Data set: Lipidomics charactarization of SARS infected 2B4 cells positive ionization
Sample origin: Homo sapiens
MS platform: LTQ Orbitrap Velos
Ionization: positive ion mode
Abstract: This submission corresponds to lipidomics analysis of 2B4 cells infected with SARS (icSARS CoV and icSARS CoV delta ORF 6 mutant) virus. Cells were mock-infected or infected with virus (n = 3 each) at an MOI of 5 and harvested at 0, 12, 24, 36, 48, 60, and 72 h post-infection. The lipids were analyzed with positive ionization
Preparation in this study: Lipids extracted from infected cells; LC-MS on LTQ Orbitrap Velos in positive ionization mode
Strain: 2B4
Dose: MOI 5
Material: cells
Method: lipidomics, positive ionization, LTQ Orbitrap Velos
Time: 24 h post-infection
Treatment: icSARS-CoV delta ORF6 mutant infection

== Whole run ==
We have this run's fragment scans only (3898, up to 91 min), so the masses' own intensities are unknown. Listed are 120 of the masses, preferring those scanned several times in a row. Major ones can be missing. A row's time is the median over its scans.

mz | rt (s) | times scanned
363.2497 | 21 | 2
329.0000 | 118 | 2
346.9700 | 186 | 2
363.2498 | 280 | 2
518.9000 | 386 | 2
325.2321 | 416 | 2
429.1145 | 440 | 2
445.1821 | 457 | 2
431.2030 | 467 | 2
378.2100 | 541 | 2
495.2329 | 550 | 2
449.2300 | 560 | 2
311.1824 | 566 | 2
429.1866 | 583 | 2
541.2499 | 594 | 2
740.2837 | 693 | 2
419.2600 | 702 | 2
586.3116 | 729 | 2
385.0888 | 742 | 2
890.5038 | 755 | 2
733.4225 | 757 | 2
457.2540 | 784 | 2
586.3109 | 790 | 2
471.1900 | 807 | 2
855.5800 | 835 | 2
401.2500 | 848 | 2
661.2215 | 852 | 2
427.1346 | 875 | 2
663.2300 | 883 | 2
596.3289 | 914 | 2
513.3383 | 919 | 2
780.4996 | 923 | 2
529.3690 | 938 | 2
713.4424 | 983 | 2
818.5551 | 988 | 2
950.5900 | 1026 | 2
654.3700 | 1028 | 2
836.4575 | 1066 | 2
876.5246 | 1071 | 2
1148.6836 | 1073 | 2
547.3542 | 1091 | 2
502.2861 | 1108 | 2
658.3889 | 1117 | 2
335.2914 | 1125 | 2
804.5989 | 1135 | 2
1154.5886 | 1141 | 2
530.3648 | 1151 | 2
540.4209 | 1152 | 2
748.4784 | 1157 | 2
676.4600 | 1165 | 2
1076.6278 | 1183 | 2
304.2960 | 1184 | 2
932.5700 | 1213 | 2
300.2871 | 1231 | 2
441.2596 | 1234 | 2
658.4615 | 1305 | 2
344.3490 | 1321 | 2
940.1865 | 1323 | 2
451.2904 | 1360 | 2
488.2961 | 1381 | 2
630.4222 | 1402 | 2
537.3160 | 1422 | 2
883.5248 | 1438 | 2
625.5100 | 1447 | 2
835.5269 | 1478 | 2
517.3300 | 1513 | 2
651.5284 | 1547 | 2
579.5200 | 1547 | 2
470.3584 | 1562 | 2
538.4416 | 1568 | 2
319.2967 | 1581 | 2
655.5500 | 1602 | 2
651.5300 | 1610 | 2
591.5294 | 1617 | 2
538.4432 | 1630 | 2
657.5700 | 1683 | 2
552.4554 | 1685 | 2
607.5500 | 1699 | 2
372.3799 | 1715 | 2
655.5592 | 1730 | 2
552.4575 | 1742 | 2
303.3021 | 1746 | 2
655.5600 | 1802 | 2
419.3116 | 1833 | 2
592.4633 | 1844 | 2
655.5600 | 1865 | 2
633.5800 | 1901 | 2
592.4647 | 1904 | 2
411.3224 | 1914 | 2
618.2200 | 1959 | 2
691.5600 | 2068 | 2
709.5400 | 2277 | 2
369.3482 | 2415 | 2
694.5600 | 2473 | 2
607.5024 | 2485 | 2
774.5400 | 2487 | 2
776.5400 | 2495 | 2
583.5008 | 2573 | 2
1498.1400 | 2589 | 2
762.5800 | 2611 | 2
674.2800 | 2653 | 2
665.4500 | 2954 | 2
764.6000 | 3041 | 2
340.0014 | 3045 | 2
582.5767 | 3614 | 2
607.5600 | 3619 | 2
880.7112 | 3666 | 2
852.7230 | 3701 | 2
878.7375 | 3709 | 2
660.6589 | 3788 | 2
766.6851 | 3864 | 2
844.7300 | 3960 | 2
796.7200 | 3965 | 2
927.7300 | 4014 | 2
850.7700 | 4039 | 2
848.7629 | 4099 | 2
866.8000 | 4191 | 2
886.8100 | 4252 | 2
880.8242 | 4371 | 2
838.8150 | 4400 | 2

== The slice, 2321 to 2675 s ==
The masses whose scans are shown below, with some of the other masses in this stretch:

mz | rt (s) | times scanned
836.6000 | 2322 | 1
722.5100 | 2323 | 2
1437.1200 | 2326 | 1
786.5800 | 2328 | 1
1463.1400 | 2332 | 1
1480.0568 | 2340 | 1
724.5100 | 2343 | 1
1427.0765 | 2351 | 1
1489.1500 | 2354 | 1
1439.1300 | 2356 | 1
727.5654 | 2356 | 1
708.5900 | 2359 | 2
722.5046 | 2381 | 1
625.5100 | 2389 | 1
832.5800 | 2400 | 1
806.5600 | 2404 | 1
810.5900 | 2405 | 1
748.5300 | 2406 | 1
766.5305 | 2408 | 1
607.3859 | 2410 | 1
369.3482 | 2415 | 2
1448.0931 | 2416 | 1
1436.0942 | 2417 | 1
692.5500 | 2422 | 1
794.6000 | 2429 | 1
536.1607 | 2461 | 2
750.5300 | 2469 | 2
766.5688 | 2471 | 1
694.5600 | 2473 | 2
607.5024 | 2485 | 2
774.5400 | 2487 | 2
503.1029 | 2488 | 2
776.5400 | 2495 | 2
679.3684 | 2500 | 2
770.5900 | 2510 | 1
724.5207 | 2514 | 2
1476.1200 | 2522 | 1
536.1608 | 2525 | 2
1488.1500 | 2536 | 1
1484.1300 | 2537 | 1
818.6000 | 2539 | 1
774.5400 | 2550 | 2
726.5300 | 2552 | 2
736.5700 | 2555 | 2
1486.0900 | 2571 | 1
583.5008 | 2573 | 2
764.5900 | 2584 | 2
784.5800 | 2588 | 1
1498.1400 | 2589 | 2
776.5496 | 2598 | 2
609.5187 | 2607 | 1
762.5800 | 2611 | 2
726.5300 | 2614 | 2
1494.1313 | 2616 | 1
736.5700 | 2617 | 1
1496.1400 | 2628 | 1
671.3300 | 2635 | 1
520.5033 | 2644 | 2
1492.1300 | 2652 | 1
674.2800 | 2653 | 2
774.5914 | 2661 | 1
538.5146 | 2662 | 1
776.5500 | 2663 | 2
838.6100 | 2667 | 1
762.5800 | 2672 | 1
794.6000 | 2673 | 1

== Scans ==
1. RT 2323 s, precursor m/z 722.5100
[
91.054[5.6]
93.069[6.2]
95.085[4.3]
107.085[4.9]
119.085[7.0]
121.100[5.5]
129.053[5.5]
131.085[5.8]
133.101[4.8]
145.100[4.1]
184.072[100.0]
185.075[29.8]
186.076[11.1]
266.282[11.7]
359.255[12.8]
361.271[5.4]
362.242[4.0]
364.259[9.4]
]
Fragments with one fitting formula: 129.053 C6H9O3+, 121.100 C9H13+, 119.085 C9H11+, 93.069 C7H9+, 91.054 C7H7+. Formula: undetermined. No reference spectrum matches.

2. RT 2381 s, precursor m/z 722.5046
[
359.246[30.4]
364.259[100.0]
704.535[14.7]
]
Ion formula probably C41H73NO7P+. Confidence 0.52.
Peak assignments:
m/z 364.259 C18H39NO4P+

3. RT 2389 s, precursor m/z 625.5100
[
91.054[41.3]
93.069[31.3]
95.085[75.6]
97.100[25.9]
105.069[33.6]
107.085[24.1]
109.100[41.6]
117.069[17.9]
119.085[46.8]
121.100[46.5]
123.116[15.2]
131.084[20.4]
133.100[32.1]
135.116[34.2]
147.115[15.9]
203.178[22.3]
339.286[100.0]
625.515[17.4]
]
Fragments with one fitting formula: 147.115 C11H15+, 135.116 C10H15+, 133.100 C10H13+, 131.084 C10H11+, 123.116 C9H15+, 121.100 C9H13+, 119.085 C9H11+, 117.069 C9H9+, 109.100 C8H13+, 107.085 C8H11+, 105.069 C8H9+, 97.100 C7H13+, 95.085 C7H11+, 93.069 C7H9+, 91.054 C7H7+. Tentative formulas, best first: C36H69N2O6+ 0.37. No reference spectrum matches.

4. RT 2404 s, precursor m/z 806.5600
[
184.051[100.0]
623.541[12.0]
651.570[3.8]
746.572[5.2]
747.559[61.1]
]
Ion formula probably C46H81NO8P+. Confidence 0.62.

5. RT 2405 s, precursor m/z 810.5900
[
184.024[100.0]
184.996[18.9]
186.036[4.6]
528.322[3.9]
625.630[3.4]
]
Ion formula probably C46H85NO8P+. This scan alone may not settle the call.

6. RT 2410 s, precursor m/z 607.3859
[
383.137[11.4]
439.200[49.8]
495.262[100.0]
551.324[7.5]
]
C38H56O4P+; most likely C38H55O4P as [M+H]+. No structure assigned. Confidence 0.88. Class: Organic phosphoric acids and derivatives.
Structure candidates for C38H55O4P [M+H]+, most likely first:
CC(C)(C)c1ccc(OP(=O)(Oc2ccc(C(C)(C)C)cc2C(C)(C)C)Oc2ccc(C(C)(C)C)cc2C(C)(C)C)cc1 (in silico): 16%
(2-tert-butylphenyl) bis(2,4-ditert-butylphenyl) phosphate, CC(C)(C)c1ccc(OP(=O)(Oc2ccccc2C(C)(C)C)Oc2ccc(C(C)(C)C)cc2C(C)(C)C)c(C(C)(C)C)c1: 4%
none of these: 80%
Peak assignments:
m/z 551.324 C34H48O4P+ loss of C4H8
m/z 495.262 C30H40O4P+
m/z 439.200 C26H32O4P+
m/z 383.137 C22H24O4P+

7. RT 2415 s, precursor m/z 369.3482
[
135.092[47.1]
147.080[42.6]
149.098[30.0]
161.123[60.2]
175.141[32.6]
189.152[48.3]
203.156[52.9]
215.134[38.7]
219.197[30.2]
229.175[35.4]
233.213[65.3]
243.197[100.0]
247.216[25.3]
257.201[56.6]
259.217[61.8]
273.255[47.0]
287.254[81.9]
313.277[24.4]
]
Composition C27H45+; not identified further. This scan alone may not settle the call. Much of the strong signal is not assigned to this ion.

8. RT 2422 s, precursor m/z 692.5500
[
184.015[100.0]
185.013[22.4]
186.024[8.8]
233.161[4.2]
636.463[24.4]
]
Ion formula probably C38H79NO7P+. This scan alone may not settle the call.

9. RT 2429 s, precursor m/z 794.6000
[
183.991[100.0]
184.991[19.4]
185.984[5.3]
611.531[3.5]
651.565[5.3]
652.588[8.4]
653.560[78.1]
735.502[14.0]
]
C46H85NO7P+; most likely C46H84NO7P as [M+H]+. No structure assigned. This scan alone may not settle the call. Confidence 0.75.
Peak assignments:
m/z 183.991 C7H5O4P+•

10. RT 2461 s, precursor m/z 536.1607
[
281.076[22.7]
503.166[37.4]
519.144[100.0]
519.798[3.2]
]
Likely siloxane background ion. This scan alone may not settle the call. Confidence 0.93.

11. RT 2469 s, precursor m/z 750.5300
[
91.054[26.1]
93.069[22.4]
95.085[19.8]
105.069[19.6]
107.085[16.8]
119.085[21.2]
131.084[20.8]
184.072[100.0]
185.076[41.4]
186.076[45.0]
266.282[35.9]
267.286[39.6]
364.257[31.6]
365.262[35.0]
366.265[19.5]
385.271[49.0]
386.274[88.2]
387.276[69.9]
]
Fragments with one fitting formula: 131.084 C10H11+, 119.085 C9H11+, 107.085 C8H11+, 105.069 C8H9+, 95.085 C7H11+, 93.069 C7H9+, 91.054 C7H7+. Formula: undetermined. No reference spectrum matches.

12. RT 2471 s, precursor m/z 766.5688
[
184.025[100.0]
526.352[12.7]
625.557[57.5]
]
Ion formula probably C44H81NO7P+. This scan alone may not settle the call.

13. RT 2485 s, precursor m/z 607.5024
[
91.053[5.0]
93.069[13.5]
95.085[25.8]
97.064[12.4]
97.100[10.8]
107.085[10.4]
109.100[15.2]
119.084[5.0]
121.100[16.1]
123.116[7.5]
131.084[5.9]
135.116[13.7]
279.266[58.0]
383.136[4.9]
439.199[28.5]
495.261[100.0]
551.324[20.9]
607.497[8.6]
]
Fragments with one fitting formula: 135.116 C10H15+, 131.084 C10H11+, 123.116 C9H15+, 121.100 C9H13+, 119.084 C9H11+, 109.100 C8H13+, 107.085 C8H11+, 97.100 C7H13+, 97.064 C6H9O+, 95.085 C7H11+, 93.069 C7H9+, 91.053 C7H7+. Formula: undetermined. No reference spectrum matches.

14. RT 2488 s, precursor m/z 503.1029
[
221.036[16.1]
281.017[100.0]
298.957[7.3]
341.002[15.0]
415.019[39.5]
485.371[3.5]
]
Likely siloxane background ion. This scan alone may not settle the call. Confidence 0.93.

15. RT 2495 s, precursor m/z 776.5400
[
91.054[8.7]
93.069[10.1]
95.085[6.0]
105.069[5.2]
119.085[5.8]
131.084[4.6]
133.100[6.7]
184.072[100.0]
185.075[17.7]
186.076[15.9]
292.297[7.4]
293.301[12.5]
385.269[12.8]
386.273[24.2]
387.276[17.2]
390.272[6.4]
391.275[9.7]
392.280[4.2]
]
Fragments with one fitting formula: 133.100 C10H13+, 119.085 C9H11+, 105.069 C8H9+, 95.085 C7H11+, 93.069 C7H9+, 91.054 C7H7+. Formula: undetermined. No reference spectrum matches.

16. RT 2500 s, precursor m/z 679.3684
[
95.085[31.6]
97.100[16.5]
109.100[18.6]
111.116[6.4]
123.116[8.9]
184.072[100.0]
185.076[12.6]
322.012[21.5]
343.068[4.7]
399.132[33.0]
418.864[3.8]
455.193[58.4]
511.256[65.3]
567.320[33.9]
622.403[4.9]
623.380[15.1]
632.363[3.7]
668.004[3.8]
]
Fragments with one fitting formula: 123.116 C9H15+, 111.116 C8H15+, 109.100 C8H13+, 97.100 C7H13+, 95.085 C7H11+. Formula: undetermined. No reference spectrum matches.

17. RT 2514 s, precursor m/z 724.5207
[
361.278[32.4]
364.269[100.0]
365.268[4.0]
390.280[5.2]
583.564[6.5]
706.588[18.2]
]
Ion formula probably C41H75NO7P+.

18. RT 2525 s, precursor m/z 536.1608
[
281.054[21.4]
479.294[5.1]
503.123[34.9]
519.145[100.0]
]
Likely siloxane background ion. This scan alone may not settle the call. Confidence 0.93.

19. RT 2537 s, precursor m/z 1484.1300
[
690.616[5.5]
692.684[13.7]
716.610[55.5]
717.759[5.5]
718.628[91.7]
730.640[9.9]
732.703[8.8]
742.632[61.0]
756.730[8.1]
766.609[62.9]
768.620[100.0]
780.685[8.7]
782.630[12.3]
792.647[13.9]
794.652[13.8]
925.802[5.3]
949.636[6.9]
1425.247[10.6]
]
Ion formula probably C84H161N2O14P2+. Another ion of the same compound would help confirm this. Much of the strong signal is not assigned to this ion.

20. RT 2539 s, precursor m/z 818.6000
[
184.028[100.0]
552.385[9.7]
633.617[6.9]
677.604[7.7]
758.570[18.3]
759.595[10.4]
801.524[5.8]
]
Ion formula probably C48H85NO7P+. This scan alone may not settle the call.

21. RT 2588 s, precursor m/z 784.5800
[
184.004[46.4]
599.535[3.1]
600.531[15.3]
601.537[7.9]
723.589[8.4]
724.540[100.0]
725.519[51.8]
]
Ion formula probably C44H83NO8P+. This scan alone may not settle the call.

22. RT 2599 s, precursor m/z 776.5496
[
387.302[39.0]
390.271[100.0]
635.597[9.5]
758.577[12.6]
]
Composition C45H79NO7P+; not identified further. This scan alone may not settle the call.

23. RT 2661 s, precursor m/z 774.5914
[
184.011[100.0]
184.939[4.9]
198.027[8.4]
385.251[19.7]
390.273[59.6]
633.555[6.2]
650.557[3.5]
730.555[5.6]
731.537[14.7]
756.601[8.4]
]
Ion formula probably C43H85NO8P+. This scan alone may not settle the call. Confidence 0.59.
Peak assignments:
m/z 633.555 C37H78O5P+
m/z 390.273 C20H41NO4P+

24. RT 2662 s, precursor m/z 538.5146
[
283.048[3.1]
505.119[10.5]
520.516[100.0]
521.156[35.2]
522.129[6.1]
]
Composition C34H68NO3+; not identified further. This scan alone may not settle the call. Much of the strong signal is not assigned to this ion.

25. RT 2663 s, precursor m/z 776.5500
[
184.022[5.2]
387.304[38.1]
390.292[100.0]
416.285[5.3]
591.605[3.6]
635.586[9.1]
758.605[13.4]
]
Composition C45H79NO7P+; not identified further. This scan alone may not settle the call.

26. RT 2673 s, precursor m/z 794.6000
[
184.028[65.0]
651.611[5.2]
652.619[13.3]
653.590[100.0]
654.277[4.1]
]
Ion formula probably C46H85NO7P+.

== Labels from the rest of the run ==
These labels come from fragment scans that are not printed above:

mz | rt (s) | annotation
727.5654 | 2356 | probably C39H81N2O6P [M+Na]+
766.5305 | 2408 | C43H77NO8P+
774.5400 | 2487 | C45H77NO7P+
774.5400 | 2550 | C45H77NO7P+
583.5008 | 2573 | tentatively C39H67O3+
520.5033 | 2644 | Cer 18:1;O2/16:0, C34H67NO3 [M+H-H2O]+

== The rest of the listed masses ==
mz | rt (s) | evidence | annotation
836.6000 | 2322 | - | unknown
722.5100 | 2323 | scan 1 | unknown
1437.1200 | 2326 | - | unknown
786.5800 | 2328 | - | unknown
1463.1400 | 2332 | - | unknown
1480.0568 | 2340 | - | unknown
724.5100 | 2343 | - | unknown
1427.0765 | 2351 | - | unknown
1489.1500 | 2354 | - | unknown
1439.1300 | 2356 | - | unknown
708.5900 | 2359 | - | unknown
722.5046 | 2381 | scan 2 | tentatively C41H73NO7P+
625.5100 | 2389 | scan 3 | unknown
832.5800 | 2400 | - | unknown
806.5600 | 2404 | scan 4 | tentatively C46H81NO8P+
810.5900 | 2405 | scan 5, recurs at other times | tentatively C46H85NO8P+ (perhaps background, or a peak's tail)
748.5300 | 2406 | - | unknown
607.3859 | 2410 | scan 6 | probably C38H55O4P [M+H]+
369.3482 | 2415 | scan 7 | probably C27H45+ (the spectrum may be mixed)
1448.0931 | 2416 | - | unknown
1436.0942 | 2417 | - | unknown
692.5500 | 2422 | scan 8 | tentatively C38H79NO7P+
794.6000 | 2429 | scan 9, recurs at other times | probably C46H84NO7P [M+H]+ (perhaps background, or a peak's tail)
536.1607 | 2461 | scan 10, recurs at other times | probably a siloxane background ion (perhaps background, or a peak's tail)
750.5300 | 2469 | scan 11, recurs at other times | unknown (perhaps background, or a peak's tail)
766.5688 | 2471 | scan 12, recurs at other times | tentatively C44H81NO7P+ (perhaps background, or a peak's tail)
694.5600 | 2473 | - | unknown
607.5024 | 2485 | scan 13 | unknown
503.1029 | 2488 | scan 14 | probably a siloxane background ion
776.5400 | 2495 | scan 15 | unknown
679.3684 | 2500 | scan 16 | unknown
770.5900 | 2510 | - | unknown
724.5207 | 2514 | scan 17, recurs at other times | tentatively C41H75NO7P+ (perhaps background, or a peak's tail)
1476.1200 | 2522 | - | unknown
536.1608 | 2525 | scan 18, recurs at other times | probably a siloxane background ion (perhaps background, or a peak's tail)
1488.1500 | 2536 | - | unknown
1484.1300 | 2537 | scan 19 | tentatively C84H161N2O14P2+ (the spectrum may be mixed)
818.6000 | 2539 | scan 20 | tentatively C48H85NO7P+
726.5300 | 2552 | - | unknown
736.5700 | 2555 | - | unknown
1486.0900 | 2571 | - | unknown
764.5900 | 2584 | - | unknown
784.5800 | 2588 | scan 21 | tentatively C44H83NO8P+
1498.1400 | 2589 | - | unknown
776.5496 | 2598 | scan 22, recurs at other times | probably C45H79NO7P+ (perhaps background, or a peak's tail)
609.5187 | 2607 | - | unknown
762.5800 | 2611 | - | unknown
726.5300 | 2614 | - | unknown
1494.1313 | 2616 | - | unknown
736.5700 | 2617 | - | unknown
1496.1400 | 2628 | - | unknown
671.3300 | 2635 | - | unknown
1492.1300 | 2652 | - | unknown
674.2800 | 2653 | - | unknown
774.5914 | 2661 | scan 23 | tentatively C43H85NO8P+
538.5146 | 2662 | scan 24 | probably C34H68NO3+ (the spectrum may be mixed)
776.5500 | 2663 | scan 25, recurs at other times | probably C45H79NO7P+ (perhaps background, or a peak's tail)
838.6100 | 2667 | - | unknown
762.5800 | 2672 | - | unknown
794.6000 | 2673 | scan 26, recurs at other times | tentatively C46H85NO7P+ (perhaps background, or a peak's tail)